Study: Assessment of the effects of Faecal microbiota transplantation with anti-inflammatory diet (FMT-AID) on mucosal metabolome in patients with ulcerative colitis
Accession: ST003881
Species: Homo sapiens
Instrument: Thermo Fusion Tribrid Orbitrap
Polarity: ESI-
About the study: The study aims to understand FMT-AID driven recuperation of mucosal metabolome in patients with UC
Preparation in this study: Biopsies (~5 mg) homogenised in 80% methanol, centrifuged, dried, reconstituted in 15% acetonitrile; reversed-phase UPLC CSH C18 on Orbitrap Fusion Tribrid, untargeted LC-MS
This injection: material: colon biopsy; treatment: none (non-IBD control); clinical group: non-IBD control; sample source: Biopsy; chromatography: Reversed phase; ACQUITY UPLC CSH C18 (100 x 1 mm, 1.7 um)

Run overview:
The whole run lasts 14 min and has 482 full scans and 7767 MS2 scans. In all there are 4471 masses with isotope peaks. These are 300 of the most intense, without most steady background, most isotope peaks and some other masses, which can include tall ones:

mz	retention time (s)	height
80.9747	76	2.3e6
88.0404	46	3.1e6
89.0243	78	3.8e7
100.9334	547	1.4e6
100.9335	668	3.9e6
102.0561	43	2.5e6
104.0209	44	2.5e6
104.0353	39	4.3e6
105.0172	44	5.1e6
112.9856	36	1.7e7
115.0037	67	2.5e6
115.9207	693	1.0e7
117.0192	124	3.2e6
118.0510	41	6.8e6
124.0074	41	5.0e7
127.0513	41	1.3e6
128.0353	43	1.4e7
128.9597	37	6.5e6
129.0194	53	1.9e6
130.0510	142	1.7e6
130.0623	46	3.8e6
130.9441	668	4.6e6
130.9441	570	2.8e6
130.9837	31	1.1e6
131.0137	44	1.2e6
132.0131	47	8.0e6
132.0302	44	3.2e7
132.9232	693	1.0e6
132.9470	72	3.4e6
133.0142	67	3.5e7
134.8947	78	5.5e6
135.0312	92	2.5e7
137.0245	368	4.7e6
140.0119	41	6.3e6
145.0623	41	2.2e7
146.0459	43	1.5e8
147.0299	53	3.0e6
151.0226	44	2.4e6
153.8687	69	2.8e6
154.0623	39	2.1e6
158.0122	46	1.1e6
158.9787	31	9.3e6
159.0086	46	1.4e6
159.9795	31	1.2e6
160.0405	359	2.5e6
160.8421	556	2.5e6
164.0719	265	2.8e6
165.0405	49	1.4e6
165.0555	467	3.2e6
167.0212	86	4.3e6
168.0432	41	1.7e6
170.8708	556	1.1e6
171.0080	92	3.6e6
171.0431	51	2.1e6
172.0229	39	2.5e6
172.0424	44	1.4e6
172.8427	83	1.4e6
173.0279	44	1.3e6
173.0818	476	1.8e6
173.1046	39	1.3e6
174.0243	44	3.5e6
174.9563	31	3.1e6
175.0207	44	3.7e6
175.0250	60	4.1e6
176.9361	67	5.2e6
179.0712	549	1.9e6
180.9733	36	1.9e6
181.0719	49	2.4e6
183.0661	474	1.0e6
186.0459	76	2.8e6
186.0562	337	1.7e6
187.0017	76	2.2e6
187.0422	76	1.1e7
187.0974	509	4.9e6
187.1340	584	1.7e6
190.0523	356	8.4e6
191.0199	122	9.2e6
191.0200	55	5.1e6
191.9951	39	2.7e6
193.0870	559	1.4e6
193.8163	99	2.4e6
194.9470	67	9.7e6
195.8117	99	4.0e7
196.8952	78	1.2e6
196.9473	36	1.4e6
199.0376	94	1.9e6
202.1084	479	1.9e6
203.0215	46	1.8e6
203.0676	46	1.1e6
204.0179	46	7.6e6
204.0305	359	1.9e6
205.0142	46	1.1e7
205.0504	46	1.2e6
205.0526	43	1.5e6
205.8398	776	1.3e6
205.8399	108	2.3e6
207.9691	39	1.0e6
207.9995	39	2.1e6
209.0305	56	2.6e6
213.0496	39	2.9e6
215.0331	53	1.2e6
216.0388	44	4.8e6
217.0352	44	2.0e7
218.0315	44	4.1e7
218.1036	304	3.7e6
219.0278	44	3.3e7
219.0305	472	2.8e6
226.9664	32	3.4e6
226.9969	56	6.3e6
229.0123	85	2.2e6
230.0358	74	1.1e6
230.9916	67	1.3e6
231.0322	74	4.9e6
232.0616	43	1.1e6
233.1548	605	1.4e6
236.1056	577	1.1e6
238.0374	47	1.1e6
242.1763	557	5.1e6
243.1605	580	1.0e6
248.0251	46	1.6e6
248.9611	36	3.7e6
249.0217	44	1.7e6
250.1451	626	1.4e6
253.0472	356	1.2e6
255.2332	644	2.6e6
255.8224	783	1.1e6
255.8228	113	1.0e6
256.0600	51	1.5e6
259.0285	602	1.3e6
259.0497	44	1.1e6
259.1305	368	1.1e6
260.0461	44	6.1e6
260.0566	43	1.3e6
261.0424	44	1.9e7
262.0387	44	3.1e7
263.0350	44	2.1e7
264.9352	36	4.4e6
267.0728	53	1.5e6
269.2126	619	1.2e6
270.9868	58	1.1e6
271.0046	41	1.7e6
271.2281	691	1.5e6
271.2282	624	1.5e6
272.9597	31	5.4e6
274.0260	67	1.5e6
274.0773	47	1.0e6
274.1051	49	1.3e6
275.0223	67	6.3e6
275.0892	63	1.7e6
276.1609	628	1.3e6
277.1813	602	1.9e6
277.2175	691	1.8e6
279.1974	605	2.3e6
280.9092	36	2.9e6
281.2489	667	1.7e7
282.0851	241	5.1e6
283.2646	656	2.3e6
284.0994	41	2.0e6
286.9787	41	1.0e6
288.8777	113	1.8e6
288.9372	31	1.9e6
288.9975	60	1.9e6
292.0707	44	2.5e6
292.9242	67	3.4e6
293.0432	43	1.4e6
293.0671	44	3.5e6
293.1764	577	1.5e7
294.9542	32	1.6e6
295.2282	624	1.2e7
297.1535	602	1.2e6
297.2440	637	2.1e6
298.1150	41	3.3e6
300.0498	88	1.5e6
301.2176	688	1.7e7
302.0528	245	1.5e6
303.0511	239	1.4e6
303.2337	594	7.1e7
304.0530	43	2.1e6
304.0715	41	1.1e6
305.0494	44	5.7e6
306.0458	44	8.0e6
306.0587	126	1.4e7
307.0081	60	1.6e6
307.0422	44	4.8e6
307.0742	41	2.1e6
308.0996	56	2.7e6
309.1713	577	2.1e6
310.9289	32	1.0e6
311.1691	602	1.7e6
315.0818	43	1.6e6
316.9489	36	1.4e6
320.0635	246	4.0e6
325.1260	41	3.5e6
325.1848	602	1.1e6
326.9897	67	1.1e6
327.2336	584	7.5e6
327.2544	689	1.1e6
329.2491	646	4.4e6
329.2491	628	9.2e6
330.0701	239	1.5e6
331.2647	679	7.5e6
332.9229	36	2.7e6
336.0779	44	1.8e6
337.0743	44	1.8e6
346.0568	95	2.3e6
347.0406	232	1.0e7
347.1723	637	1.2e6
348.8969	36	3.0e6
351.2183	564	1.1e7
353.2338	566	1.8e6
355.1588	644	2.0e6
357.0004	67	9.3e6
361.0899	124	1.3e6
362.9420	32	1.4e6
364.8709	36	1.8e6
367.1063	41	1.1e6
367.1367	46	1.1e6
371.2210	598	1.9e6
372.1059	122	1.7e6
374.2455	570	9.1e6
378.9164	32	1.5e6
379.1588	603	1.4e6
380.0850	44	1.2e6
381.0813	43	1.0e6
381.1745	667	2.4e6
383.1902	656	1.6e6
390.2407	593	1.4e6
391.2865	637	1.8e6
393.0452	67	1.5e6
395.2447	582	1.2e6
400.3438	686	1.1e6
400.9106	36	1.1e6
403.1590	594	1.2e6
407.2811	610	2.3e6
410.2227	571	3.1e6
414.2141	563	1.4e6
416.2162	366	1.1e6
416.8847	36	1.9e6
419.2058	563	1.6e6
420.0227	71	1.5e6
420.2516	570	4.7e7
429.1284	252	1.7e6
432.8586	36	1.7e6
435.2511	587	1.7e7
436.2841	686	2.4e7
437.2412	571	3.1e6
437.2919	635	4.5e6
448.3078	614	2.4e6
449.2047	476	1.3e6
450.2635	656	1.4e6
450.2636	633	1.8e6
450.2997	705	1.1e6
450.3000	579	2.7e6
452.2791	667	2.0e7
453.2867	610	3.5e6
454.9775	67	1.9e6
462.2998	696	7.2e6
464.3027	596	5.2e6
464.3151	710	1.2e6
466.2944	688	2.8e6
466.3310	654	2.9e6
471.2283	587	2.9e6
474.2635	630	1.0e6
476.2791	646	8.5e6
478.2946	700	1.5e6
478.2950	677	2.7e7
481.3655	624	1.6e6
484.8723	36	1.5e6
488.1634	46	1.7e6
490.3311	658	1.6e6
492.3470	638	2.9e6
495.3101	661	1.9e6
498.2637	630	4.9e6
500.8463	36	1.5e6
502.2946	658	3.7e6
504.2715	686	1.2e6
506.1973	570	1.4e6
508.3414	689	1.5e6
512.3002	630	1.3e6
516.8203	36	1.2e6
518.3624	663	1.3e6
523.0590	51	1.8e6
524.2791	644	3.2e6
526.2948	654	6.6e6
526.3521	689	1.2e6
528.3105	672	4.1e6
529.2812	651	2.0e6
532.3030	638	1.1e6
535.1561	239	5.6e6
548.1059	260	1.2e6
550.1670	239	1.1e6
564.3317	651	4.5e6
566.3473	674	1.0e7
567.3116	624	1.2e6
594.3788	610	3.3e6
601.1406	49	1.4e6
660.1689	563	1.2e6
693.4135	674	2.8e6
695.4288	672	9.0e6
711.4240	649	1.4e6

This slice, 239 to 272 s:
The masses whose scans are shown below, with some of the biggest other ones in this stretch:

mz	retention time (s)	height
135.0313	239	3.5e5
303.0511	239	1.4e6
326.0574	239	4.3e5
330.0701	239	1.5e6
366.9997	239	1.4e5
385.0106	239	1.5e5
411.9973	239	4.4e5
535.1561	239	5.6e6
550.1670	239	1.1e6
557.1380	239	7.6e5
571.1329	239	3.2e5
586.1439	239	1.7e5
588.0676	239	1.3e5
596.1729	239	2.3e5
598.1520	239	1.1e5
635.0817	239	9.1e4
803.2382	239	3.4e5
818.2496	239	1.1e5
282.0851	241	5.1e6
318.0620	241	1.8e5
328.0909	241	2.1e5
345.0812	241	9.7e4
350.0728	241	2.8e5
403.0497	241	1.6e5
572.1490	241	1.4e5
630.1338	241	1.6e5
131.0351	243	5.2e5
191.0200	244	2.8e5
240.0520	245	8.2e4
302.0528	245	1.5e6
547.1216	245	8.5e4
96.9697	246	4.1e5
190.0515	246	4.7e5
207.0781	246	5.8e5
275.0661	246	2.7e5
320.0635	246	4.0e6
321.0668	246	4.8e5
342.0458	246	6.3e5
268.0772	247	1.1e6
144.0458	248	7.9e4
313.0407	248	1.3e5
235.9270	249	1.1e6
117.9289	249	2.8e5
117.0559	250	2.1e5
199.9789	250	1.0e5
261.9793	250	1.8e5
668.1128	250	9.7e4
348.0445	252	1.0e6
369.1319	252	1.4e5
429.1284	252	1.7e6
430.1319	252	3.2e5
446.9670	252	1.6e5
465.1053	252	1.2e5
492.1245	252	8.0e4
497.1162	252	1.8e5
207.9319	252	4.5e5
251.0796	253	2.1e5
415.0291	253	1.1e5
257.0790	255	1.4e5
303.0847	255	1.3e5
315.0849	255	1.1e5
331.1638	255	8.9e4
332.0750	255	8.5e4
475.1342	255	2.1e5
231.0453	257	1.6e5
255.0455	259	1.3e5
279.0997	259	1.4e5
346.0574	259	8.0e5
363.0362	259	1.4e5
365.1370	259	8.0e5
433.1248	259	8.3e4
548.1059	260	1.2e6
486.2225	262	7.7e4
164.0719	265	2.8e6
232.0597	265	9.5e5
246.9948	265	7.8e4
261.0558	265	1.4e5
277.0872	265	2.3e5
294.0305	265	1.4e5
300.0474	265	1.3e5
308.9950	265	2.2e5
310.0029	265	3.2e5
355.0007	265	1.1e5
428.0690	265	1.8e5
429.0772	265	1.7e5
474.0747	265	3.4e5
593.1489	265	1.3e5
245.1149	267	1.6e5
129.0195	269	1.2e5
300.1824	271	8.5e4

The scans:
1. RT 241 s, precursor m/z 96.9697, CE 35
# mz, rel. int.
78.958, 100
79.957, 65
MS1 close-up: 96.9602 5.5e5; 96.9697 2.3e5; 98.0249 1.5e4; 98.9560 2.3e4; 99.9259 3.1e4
Composition H2O4P-; not identified further. May be an in-source fragment. The spectrum may be mixed.
Fragment ions:
- 78.958 = O3P- loss of H2O

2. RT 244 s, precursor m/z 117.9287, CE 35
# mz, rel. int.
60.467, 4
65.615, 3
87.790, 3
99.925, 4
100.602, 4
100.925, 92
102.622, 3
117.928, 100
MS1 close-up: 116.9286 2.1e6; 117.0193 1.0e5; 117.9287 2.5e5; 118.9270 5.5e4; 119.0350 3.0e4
Likely inorganic or metal-containing ion. A better scan would help confirm this.

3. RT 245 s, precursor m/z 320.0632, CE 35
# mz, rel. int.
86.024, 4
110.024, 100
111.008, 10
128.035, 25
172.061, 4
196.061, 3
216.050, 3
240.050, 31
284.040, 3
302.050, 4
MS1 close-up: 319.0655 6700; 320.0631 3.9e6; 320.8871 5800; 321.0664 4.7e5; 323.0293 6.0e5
C11H14NO10-; most likely C11H15NO10 as [M-H]-. No structure assigned. Likely class: Carboxylic acids and derivatives.
Structure candidates for C11H15NO10 [M-H]-, most likely first:
- O=C(O)CCC(NC(=O)CC(O)(CC(=O)O)C(=O)O)C(=O)O: 0.47
- O=C(O)CCC(NC(=O)C(O)(CC(=O)O)CC(=O)O)C(=O)O: 0.30
- something else: 0.23
Fragment ions:
- 302.050 = C11H12NO9- loss of H2O
- 240.050 = C10H10NO6- loss of CH4O4
- 172.061 = C7H10NO4- loss of C4H4O6
- 128.035 = C5H6NO3- loss of C6H8O7
- 111.008 = C5H3O3-
- 110.024 = C5H4NO2-
- 86.024 = C3H4NO2-

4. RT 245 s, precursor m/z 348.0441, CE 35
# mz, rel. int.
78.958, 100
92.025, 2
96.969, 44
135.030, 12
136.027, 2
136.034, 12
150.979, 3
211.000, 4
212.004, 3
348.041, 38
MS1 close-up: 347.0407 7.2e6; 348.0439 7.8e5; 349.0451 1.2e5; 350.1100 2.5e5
Likely Inosine-5'-monophosphate, O=c1nc[nH]c2c1ncn2C1OC(COP(=O)(O)O)C(O)C1O (C10H13N4O8P, [M-H]-). Likely class: Purine nucleotides. The selected precursor is its M+1 isotope peak.

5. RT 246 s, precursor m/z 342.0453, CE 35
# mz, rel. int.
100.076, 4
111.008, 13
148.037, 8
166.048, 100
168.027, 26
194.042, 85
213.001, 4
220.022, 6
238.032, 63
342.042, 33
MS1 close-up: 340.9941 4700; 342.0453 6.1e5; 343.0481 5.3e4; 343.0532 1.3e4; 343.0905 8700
Comes out with scan 3, and the two masses fit one molecule, C11H15NO10, as [M-H]- there and [M+Na-2H]- here. So this ion is probably C11H13NNaO10-.
Fragment ions:
- 342.042 = precursor
- 238.032 = C8H9NNaO6- loss of C3H4O4
- 220.022 = C8H7NNaO5- loss of C3H6O5
- 194.042 = C7H9NNaO4- loss of C4H4O6
- 168.027 = C5H7NNaO4- loss of C6H6O6
- 166.048 = C6H9NNaO3- loss of C5H4O7
- 148.037 = C6H7NNaO2- loss of C5H6O8
- 111.008 = C5H3O3-

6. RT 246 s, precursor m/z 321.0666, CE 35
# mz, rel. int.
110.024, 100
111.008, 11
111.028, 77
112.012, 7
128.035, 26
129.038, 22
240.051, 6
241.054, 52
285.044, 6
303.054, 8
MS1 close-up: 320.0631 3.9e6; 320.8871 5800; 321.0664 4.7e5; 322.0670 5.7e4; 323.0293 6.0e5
Composition C11H14NO10-; not identified further. The selected precursor is its M+1 isotope peak.

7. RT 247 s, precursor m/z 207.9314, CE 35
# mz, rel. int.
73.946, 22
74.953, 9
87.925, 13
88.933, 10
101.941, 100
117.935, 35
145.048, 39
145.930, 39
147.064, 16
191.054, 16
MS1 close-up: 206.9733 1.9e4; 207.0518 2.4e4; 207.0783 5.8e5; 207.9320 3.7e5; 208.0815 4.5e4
Likely inorganic or metal-containing ion.

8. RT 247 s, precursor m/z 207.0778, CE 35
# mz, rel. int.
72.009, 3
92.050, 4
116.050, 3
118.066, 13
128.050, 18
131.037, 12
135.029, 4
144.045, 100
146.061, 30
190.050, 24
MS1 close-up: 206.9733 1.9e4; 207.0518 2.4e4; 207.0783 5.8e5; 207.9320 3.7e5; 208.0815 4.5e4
[M-H]-, C10H12N2O3, Nc1ccccc1C(=O)CC(N)C(=O)O, Kynurenine [level 2]. Compound class: Organic oxygen compounds / Organooxygen compounds.
Fragment ions:
- 190.050 = C10H8NO3- loss of NH3
- 146.061 = C9H8NO- loss of CH3NO2
- 144.045 = C9H6NO- loss of CH5NO2
- 131.037 = C8H5NO-•
- 128.050 = C9H6N- loss of CH5NO3
- 118.066 = C8H8N- loss of C2H3NO3
- 116.050 = C8H6N- loss of C2H5NO3
- 92.050 = C6H6N- (piece *c1ccccc1N)
- 72.009 = C2H2NO2- loss of C8H9NO

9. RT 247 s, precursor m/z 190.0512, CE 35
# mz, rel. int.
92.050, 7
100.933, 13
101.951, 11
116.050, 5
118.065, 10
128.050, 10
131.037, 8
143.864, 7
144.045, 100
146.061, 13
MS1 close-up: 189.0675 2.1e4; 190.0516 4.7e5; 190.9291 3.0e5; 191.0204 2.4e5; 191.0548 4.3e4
Composition C10H8NO3-; not identified further.
Fragment ions:
- 146.061 = C9H8NO- loss of CO2
- 144.045 = C9H6NO- loss of CH2O2
- 128.050 = C9H6N- loss of CH2O3
- 118.065 = C8H8N- loss of C2O3
- 116.050 = C8H6N- loss of C2H2O3
- 92.050 = C6H6N- loss of C4H2O3

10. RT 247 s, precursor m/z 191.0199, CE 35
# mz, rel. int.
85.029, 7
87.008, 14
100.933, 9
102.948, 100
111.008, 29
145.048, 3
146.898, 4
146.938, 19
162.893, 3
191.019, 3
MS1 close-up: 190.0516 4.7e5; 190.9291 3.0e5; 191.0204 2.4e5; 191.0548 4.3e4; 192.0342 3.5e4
Composition C6H7O7-; not identified further. Much of the strong signal is not assigned to this ion. The spectrum may be mixed.

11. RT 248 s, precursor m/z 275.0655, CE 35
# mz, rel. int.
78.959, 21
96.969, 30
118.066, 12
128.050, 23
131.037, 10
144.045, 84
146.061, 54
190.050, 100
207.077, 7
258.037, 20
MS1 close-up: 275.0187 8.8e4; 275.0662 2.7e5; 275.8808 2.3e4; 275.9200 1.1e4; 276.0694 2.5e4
Appears at about the same time as scan 8, and the two masses fit one molecule, C10H12N2O3, as [M-H]- there and [M-H+HCOONa]- here. Likely Kynurenine, Nc1ccccc1C(=O)CC(N)C(=O)O (C10H12N2O3, [M-H+HCOONa]-). This ion alone may not settle the call.
Fragment ions:
- 258.037 = C11H9NNaO5- loss of NH3
- 207.077 = C10H11N2O3- loss of CHNaO2
- 190.050 = C10H8NO3- loss of CH4NNaO2
- 146.061 = C9H8NO- loss of C2H4NNaO4
- 144.045 = C9H6NO- loss of C2H6NNaO4
- 128.050 = C9H6N- loss of C2H6NNaO5
- 118.066 = C8H8N- loss of C3H4NNaO5

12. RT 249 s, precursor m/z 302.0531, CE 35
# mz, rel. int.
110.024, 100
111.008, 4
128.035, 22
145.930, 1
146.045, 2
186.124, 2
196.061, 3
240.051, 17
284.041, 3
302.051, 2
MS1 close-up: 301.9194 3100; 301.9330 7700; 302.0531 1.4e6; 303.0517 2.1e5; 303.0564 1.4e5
Appears at about the same time as scan 3, and the two masses fit one molecule, C11H15NO10, as [M-H]- there and [M-H-H2O]- here. That would make the ion C11H12NO9-.
Structure candidates for C11H13NO9 [M-H]-, most likely first:
- O=C(O)CCC(C(=O)O)N1C(=O)CC(O)(CC(=O)O)C1=O: 0.12
- O=C(O)C=C(CC(=O)NC(CCC(=O)O)C(=O)O)C(=O)O (in silico): 0.11
- something else: 0.77
Fragment ions:
- 302.051 = precursor
- 240.051 = C10H10NO6- loss of CH2O3
- 128.035 = C5H6NO3- loss of C6H6O6
- 110.024 = C5H4NO2- loss of C6H8O7

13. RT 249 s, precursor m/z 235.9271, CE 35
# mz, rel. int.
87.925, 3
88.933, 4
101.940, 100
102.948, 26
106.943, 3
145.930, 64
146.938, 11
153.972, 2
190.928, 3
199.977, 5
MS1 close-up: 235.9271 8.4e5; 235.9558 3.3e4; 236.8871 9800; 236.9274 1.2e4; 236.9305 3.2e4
Likely inorganic or metal-containing ion.

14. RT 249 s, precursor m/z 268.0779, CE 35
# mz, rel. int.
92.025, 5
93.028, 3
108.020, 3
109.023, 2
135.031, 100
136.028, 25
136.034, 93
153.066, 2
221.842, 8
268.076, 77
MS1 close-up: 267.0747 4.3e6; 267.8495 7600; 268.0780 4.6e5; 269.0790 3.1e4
C10H11N4O5-; most likely C10H12N4O5 as [M-H]-. No structure assigned. The selected precursor is its M+1 isotope peak.

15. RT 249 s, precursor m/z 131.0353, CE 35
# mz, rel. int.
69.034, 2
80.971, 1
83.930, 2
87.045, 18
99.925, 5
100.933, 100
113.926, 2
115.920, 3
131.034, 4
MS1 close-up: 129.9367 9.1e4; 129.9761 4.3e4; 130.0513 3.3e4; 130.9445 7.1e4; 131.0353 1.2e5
Composition C5H7O4-; not identified further. A better scan would help confirm this. Much of the strong signal is not assigned to this ion.

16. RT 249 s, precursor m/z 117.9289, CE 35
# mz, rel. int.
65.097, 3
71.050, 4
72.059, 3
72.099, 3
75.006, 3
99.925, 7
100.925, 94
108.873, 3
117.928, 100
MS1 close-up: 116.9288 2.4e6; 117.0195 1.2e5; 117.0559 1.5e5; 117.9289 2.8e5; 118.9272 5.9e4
Likely inorganic or metal-containing ion. A better scan would help confirm this.

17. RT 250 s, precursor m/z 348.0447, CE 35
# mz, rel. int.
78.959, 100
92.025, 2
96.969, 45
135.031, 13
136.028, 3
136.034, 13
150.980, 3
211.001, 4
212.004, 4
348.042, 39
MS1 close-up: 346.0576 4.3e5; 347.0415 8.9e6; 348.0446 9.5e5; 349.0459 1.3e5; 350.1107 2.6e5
Likely Inosine-5'-monophosphate, O=c1nc[nH]c2c1ncn2C1OC(COP(=O)(O)O)C(O)C1O (C10H13N4O8P, [M-H]-). The selected precursor is its M+1 isotope peak.

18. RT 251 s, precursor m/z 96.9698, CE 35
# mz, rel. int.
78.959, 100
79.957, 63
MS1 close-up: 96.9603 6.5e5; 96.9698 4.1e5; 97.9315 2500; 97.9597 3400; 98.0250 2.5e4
Composition H2O4P-; not identified further. May be an in-source fragment. The spectrum may be mixed.
Fragment ions:
- 78.959 = O3P- loss of H2O

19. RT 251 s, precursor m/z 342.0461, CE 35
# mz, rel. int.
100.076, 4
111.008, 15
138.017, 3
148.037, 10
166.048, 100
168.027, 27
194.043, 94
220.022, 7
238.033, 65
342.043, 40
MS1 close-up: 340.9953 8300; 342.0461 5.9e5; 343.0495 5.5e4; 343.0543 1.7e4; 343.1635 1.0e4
Comes out with scan 3, and together they fit one molecule, C11H15NO10, as [M-H]- there and [M+Na-2H]- here. That would make the ion C11H13NNaO10-.
Fragment ions:
- 342.043 = precursor
- 238.033 = C8H9NNaO6- loss of C3H4O4
- 220.022 = C8H7NNaO5- loss of C3H6O5
- 194.043 = C7H9NNaO4- loss of C4H4O6
- 168.027 = C5H7NNaO4- loss of C6H6O6
- 166.048 = C6H9NNaO3- loss of C5H4O7
- 148.037 = C6H7NNaO2- loss of C5H6O8
- 111.008 = C5H3O3-

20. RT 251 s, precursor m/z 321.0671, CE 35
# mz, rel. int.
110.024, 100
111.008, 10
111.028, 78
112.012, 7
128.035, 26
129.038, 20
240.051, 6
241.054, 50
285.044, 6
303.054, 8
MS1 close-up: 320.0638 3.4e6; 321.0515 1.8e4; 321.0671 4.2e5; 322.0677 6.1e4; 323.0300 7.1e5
Best ion formula, uncertain: C11H14NO10-. The selected precursor is its M+1 isotope peak.

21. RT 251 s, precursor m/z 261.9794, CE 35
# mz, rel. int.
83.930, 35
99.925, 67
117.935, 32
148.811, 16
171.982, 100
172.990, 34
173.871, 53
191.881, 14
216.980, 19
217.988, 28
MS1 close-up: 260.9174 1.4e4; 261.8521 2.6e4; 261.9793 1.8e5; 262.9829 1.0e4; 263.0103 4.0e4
Likely inorganic or metal-containing ion.

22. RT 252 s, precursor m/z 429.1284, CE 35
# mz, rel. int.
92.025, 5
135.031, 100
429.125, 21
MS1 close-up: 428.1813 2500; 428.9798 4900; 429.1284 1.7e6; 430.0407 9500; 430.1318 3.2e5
[M-H]- of C16H22N4O10; a weak lead is O=c1[nH]cnc2c1ncn2C1OC(CO)C(OC2OC(CO)C(O)C(O)C2O)C1O or something close to it. Likely class: Purine nucleosides.
Structure candidates for C16H22N4O10 [M-H]-, most likely first:
- O=c1[nH]cnc2c1ncn2C1OC(CO)C(OC2OC(CO)C(O)C(O)C2O)C1O: 0.14
- something else: 0.86
Fragment ions:
- 429.125 = precursor
- 135.031 = C5H3N4O-
- 92.025 = C4H2N3-

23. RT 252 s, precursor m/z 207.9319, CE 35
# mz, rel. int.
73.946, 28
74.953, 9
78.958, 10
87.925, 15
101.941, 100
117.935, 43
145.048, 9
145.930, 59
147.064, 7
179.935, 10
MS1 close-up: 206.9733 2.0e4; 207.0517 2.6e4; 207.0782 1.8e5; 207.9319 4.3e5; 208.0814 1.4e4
Likely inorganic or metal-containing ion.

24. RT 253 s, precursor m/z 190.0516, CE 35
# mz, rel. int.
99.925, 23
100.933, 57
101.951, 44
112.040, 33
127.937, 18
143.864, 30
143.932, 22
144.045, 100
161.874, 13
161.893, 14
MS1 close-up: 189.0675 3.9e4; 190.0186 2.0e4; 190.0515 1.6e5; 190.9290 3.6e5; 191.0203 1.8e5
Composition C10H8NO3-; not identified further. Much of the strong signal is not assigned to this ion.

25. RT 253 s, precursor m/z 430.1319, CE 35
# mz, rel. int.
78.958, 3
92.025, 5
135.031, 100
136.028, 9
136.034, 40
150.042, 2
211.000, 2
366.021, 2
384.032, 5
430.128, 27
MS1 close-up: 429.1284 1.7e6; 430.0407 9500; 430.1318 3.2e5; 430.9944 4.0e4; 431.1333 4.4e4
C16H21N4O10-; most likely C16H22N4O10 as [M-H]-. No structure assigned. Likely class: Purine nucleosides. The selected precursor is its M+1 isotope peak.

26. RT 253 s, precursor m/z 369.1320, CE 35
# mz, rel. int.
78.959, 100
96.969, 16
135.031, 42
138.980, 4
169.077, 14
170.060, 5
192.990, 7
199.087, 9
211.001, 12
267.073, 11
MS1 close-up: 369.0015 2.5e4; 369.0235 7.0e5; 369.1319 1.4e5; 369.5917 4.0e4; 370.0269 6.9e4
Unknown. The spectrum may be mixed.

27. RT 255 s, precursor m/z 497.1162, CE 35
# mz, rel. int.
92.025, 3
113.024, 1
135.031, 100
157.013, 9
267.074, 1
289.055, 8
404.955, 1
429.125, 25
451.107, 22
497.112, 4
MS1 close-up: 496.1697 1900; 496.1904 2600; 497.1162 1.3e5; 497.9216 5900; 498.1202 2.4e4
Comes out with scan 22, and the two masses fit one molecule, C16H22N4O10, as [M-H]- there and [M-H+HCOONa]- here. Going by this scan only: Losses from the precursor: CH2O2 to 451.107.

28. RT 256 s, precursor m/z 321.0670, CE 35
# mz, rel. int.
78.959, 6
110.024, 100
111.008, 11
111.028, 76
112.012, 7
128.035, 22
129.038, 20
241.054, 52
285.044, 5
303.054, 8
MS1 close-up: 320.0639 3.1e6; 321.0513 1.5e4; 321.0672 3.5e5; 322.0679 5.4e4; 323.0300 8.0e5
Best ion formula, uncertain: C11H14NO10-. The selected precursor is its M+1 isotope peak.

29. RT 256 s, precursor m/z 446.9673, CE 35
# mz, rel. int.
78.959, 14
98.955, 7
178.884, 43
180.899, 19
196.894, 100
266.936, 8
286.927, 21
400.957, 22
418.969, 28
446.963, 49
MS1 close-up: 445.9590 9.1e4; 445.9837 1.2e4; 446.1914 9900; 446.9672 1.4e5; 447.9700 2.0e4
Likely inorganic or metal-containing ion.

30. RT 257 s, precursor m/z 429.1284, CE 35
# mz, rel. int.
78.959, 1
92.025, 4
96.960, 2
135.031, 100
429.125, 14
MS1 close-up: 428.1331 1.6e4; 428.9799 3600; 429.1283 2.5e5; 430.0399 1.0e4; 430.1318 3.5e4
[M-H]- of C16H22N4O10; a weak lead is O=c1[nH]cnc2c1ncn2C1OC(CO)C(OC2OC(CO)C(O)C(O)C2O)C1O or something close to it. Likely class: Purine nucleosides.
Structure candidates for C16H22N4O10 [M-H]-, most likely first:
- O=c1[nH]cnc2c1ncn2C1OC(CO)C(OC2OC(CO)C(O)C(O)C2O)C1O: 0.14
- something else: 0.86
Fragment ions:
- 429.125 = precursor
- 135.031 = C5H3N4O-
- 92.025 = C4H2N3-

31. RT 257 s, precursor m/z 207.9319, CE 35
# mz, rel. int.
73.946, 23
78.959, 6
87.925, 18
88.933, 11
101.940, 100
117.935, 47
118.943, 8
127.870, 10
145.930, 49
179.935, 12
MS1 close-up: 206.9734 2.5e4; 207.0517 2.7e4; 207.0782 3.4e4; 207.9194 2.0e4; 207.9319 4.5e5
Likely inorganic or metal-containing ion.

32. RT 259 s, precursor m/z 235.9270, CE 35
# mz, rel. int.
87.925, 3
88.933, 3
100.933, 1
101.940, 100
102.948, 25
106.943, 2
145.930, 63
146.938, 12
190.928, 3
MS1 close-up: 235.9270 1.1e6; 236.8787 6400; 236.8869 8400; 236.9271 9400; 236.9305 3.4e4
Likely inorganic or metal-containing ion.

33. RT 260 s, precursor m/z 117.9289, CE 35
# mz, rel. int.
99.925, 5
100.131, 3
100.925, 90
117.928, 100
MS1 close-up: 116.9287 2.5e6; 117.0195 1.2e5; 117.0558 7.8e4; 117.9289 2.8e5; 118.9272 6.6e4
Likely inorganic or metal-containing ion. A better scan would help confirm this.

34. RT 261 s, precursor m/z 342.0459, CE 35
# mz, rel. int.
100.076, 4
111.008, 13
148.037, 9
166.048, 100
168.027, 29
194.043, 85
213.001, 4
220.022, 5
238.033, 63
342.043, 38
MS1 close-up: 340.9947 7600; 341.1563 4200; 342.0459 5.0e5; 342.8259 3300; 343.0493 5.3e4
This mass peaks at the same time as that of scan 3, and together they fit one molecule, C11H15NO10, as [M-H]- there and [M+Na-2H]- here. That would make the ion C11H13NNaO10-.
Fragment ions:
- 342.043 = precursor
- 238.033 = C8H9NNaO6- loss of C3H4O4
- 220.022 = C8H7NNaO5- loss of C3H6O5
- 213.001 = C6H6NaO7- loss of C5H7NO3
- 194.043 = C7H9NNaO4- loss of C4H4O6
- 168.027 = C5H7NNaO4- loss of C6H6O6
- 166.048 = C6H9NNaO3- loss of C5H4O7
- 148.037 = C6H7NNaO2- loss of C5H6O8
- 111.008 = C5H3O3-
- 100.076 = C5H10NO-

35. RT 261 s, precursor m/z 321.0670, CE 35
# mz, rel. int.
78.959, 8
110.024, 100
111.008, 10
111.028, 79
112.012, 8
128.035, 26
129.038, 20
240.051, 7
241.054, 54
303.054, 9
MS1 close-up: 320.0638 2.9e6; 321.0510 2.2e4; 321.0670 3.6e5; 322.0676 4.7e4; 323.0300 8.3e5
Best ion formula, uncertain: C11H14NO10-. The selected precursor is its M+1 isotope peak.

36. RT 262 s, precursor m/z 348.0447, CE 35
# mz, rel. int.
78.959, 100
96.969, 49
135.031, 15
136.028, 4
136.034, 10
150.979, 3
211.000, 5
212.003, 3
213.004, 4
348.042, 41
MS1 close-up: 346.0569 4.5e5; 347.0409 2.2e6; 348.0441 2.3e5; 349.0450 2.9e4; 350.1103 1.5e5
Likely Inosine-5'-monophosphate, O=c1nc[nH]c2c1ncn2C1OC(COP(=O)(O)O)C(O)C1O (C10H13N4O8P, [M-H]-). The selected precursor is its M+1 isotope peak.

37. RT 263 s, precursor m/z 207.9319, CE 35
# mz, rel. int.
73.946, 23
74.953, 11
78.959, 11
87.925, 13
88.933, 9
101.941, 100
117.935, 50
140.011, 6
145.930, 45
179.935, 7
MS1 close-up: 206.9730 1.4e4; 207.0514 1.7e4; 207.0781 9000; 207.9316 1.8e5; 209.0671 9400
Likely inorganic or metal-containing ion.

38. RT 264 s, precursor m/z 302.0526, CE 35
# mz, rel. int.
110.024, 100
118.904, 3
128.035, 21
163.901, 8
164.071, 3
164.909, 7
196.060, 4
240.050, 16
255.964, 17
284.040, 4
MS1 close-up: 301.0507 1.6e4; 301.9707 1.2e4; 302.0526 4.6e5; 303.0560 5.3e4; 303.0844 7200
This mass peaks at the same time as that of scan 3, and the two masses fit one molecule, C11H15NO10, as [M-H]- there and [M-H-H2O]- here. The ion is then C11H12NO9-.
Fragment ions:
- 284.040 = C11H10NO8- loss of H2O
- 240.050 = C10H10NO6- loss of CH2O3
- 128.035 = C5H6NO3- loss of C6H6O6
- 110.024 = C5H4NO2- loss of C6H8O7

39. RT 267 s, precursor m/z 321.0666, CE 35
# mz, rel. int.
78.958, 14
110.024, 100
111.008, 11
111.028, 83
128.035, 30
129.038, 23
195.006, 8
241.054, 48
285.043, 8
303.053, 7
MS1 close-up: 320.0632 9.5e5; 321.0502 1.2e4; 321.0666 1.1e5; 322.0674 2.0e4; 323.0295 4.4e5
Composition C11H14NO10-; not identified further. The selected precursor is its M+1 isotope peak.

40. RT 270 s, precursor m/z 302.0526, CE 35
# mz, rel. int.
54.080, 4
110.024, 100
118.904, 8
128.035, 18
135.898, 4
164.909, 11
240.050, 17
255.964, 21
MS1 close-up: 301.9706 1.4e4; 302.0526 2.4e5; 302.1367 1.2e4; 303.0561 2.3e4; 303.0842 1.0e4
This mass peaks at the same time as that of scan 3, and together they fit one molecule, C11H15NO10, as [M-H]- there and [M-H-H2O]- here. The ion is then C11H12NO9-.
Structure candidates for C11H13NO9 [M-H]-, most likely first:
- O=C(O)CCC(C(=O)O)N1C(=O)CC(O)(CC(=O)O)C1=O: 0.11
- O=C(O)C=C(CC(=O)NC(CCC(=O)O)C(=O)O)C(=O)O (in silico): 0.10
- something else: 0.79
Fragment ions:
- 240.050 = C10H10NO6- loss of CH2O3
- 128.035 = C5H6NO3- loss of C6H6O6
- 110.024 = C5H4NO2- loss of C6H8O7

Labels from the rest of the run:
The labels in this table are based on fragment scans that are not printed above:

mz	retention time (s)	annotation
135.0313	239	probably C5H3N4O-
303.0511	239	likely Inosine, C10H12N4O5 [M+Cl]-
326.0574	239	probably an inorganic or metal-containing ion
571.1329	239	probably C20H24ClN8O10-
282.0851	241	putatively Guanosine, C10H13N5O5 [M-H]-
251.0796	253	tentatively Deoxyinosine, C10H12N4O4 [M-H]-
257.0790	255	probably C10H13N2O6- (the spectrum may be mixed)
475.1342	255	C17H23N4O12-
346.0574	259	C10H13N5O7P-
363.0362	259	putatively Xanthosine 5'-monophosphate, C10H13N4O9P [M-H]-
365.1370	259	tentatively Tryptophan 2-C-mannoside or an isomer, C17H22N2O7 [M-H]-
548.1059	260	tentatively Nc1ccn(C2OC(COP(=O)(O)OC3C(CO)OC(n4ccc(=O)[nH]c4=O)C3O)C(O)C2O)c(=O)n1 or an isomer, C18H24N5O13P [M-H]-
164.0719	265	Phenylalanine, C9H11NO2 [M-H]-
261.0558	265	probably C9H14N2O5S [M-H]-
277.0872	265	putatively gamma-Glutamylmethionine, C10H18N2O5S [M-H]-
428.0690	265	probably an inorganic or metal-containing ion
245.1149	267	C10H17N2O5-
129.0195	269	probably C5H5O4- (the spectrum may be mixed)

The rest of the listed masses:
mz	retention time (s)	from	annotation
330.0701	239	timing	probably [M+NO3]- of the molecule that gives 303.0511 (likely Inosine)
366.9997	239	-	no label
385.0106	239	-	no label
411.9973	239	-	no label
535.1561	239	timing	probably [2M-H]- of the molecule that gives 303.0511 (likely Inosine)
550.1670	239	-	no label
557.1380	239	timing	probably [2M+Na-2H]- of the molecule that gives 303.0511 (likely Inosine)
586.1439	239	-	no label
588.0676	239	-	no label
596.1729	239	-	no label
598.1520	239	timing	probably [M+NO3]- of the molecule that gives 571.1329 (C20H24N8O10)
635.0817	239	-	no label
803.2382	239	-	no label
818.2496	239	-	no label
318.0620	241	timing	probably [M+Cl]- of the molecule that gives 282.0851 (putatively Guanosine)
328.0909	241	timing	probably [M+HCOO]- of the molecule that gives 282.0851 (putatively Guanosine)
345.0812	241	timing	probably [M+NO3]- of the molecule that gives 282.0851 (putatively Guanosine)
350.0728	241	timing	probably [M-H+HCOONa]- of the molecule that gives 282.0851 (putatively Guanosine)
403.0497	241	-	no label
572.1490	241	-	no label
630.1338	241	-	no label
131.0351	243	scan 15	probably C5H7O4- (the spectrum may be mixed)
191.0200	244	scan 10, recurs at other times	probably C6H7O7- (the spectrum may be mixed) (perhaps background, or a peak's tail)
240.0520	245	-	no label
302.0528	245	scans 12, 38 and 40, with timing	probably [M-H-H2O]- of the molecule that gives 320.0635 (C11H15NO10)
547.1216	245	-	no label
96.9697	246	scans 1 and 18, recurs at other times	probably H2O4P- (the spectrum may be mixed) (perhaps background, or a peak's tail)
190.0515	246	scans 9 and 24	C10H8NO3-
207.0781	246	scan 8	putatively Kynurenine, C10H12N2O3 [M-H]-
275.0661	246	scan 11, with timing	probably [M-H+HCOONa]- of the molecule that gives 207.0781 (putatively Kynurenine)
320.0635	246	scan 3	probably C11H15NO10 [M-H]-
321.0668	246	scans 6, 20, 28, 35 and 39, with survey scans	probably an isotope peak of 320.0635
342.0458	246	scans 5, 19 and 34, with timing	probably [M+Na-2H]- of the molecule that gives 320.0635 (C11H15NO10)
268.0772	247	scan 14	perhaps an isotope peak of C10H11N4O5-
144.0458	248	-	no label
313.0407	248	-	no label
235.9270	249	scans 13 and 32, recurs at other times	probably an inorganic or metal-containing ion (perhaps background, or a peak's tail)
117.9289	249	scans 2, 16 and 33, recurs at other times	probably an inorganic or metal-containing ion (perhaps background, or a peak's tail)
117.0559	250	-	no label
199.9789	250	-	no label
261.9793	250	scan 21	probably an inorganic or metal-containing ion
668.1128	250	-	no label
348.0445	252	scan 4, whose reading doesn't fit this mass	no label
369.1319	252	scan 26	no label
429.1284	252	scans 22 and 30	tentatively O=c1[nH]cnc2c1ncn2C1OC(CO)C(OC2OC(CO)C(O)C(O)C2O)C1O or an isomer, C16H22N4O10 [M-H]-
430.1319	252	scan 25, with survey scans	probably an isotope peak of 429.1284
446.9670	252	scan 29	probably an inorganic or metal-containing ion
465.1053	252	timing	probably [M+Cl]- of the molecule that gives 429.1284 (C16H22N4O10)
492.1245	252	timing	probably [M+NO3]- of the molecule that gives 429.1284 (C16H22N4O10)
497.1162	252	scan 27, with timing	probably [M-H+HCOONa]- of the molecule that gives 429.1284 (C16H22N4O10)
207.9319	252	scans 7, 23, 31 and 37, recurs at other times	probably an inorganic or metal-containing ion (perhaps background, or a peak's tail)
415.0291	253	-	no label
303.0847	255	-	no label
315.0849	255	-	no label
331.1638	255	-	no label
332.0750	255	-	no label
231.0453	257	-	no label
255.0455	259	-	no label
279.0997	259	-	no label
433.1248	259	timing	probably [M-H+HCOONa]- of the molecule that gives 365.1370 (tentatively Tryptophan 2-C-mannoside or an isomer)
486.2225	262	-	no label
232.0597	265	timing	probably [M-H+HCOONa]- of the molecule that gives 164.0719 (Phenylalanine)
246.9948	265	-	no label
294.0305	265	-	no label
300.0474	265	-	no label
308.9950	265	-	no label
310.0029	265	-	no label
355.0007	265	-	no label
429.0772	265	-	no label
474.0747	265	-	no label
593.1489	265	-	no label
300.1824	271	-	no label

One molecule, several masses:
- At 239 s, 4 masses probably come from one molecule, likely Inosine (C10H12N4O5): 303.0511 [M+Cl]-, 330.0701 [M+NO3]-, 535.1561 [2M-H]- and 557.1380 [2M+Na-2H]-.
- At 239 s, 2 masses probably come from one molecule, C20H24N8O10: 571.1329 [M+Cl]- and 598.1520 [M+NO3]-.
- At 241 s, 5 masses probably come from one molecule, putatively Guanosine (C10H13N5O5): 282.0851 [M-H]-, 328.0909 [M+HCOO]-, 318.0620 [M+Cl]-, 345.0812 [M+NO3]- and 350.0728 [M-H+HCOONa]-.
- At 246 s, 2 masses probably come from one molecule, putatively Kynurenine (C10H12N2O3): 207.0781 [M-H]- and 275.0661 [M-H+HCOONa]-.
- At 246 s, 3 masses probably come from one molecule, C11H15NO10: 320.0635 [M-H]-, 342.0458 [M+Na-2H]- and 302.0528 [M-H-H2O]-.
- At 252 s, 4 masses probably come from one molecule, tentatively O=c1[nH]cnc2c1ncn2C1OC(CO)C(OC2OC(CO)C(O)C(O)C2O)C1O or an isomer (C16H22N4O10): 429.1284 [M-H]-, 465.1053 [M+Cl]-, 492.1245 [M+NO3]- and 497.1162 [M-H+HCOONa]-.
- At 259 s, 2 masses probably come from one molecule, tentatively Tryptophan 2-C-mannoside or an isomer (C17H22N2O7): 365.1370 [M-H]- and 433.1248 [M-H+HCOONa]-.
- At 265 s, 2 masses probably come from one molecule, Phenylalanine (C9H11NO2): 164.0719 [M-H]- and 232.0597 [M-H+HCOONa]-.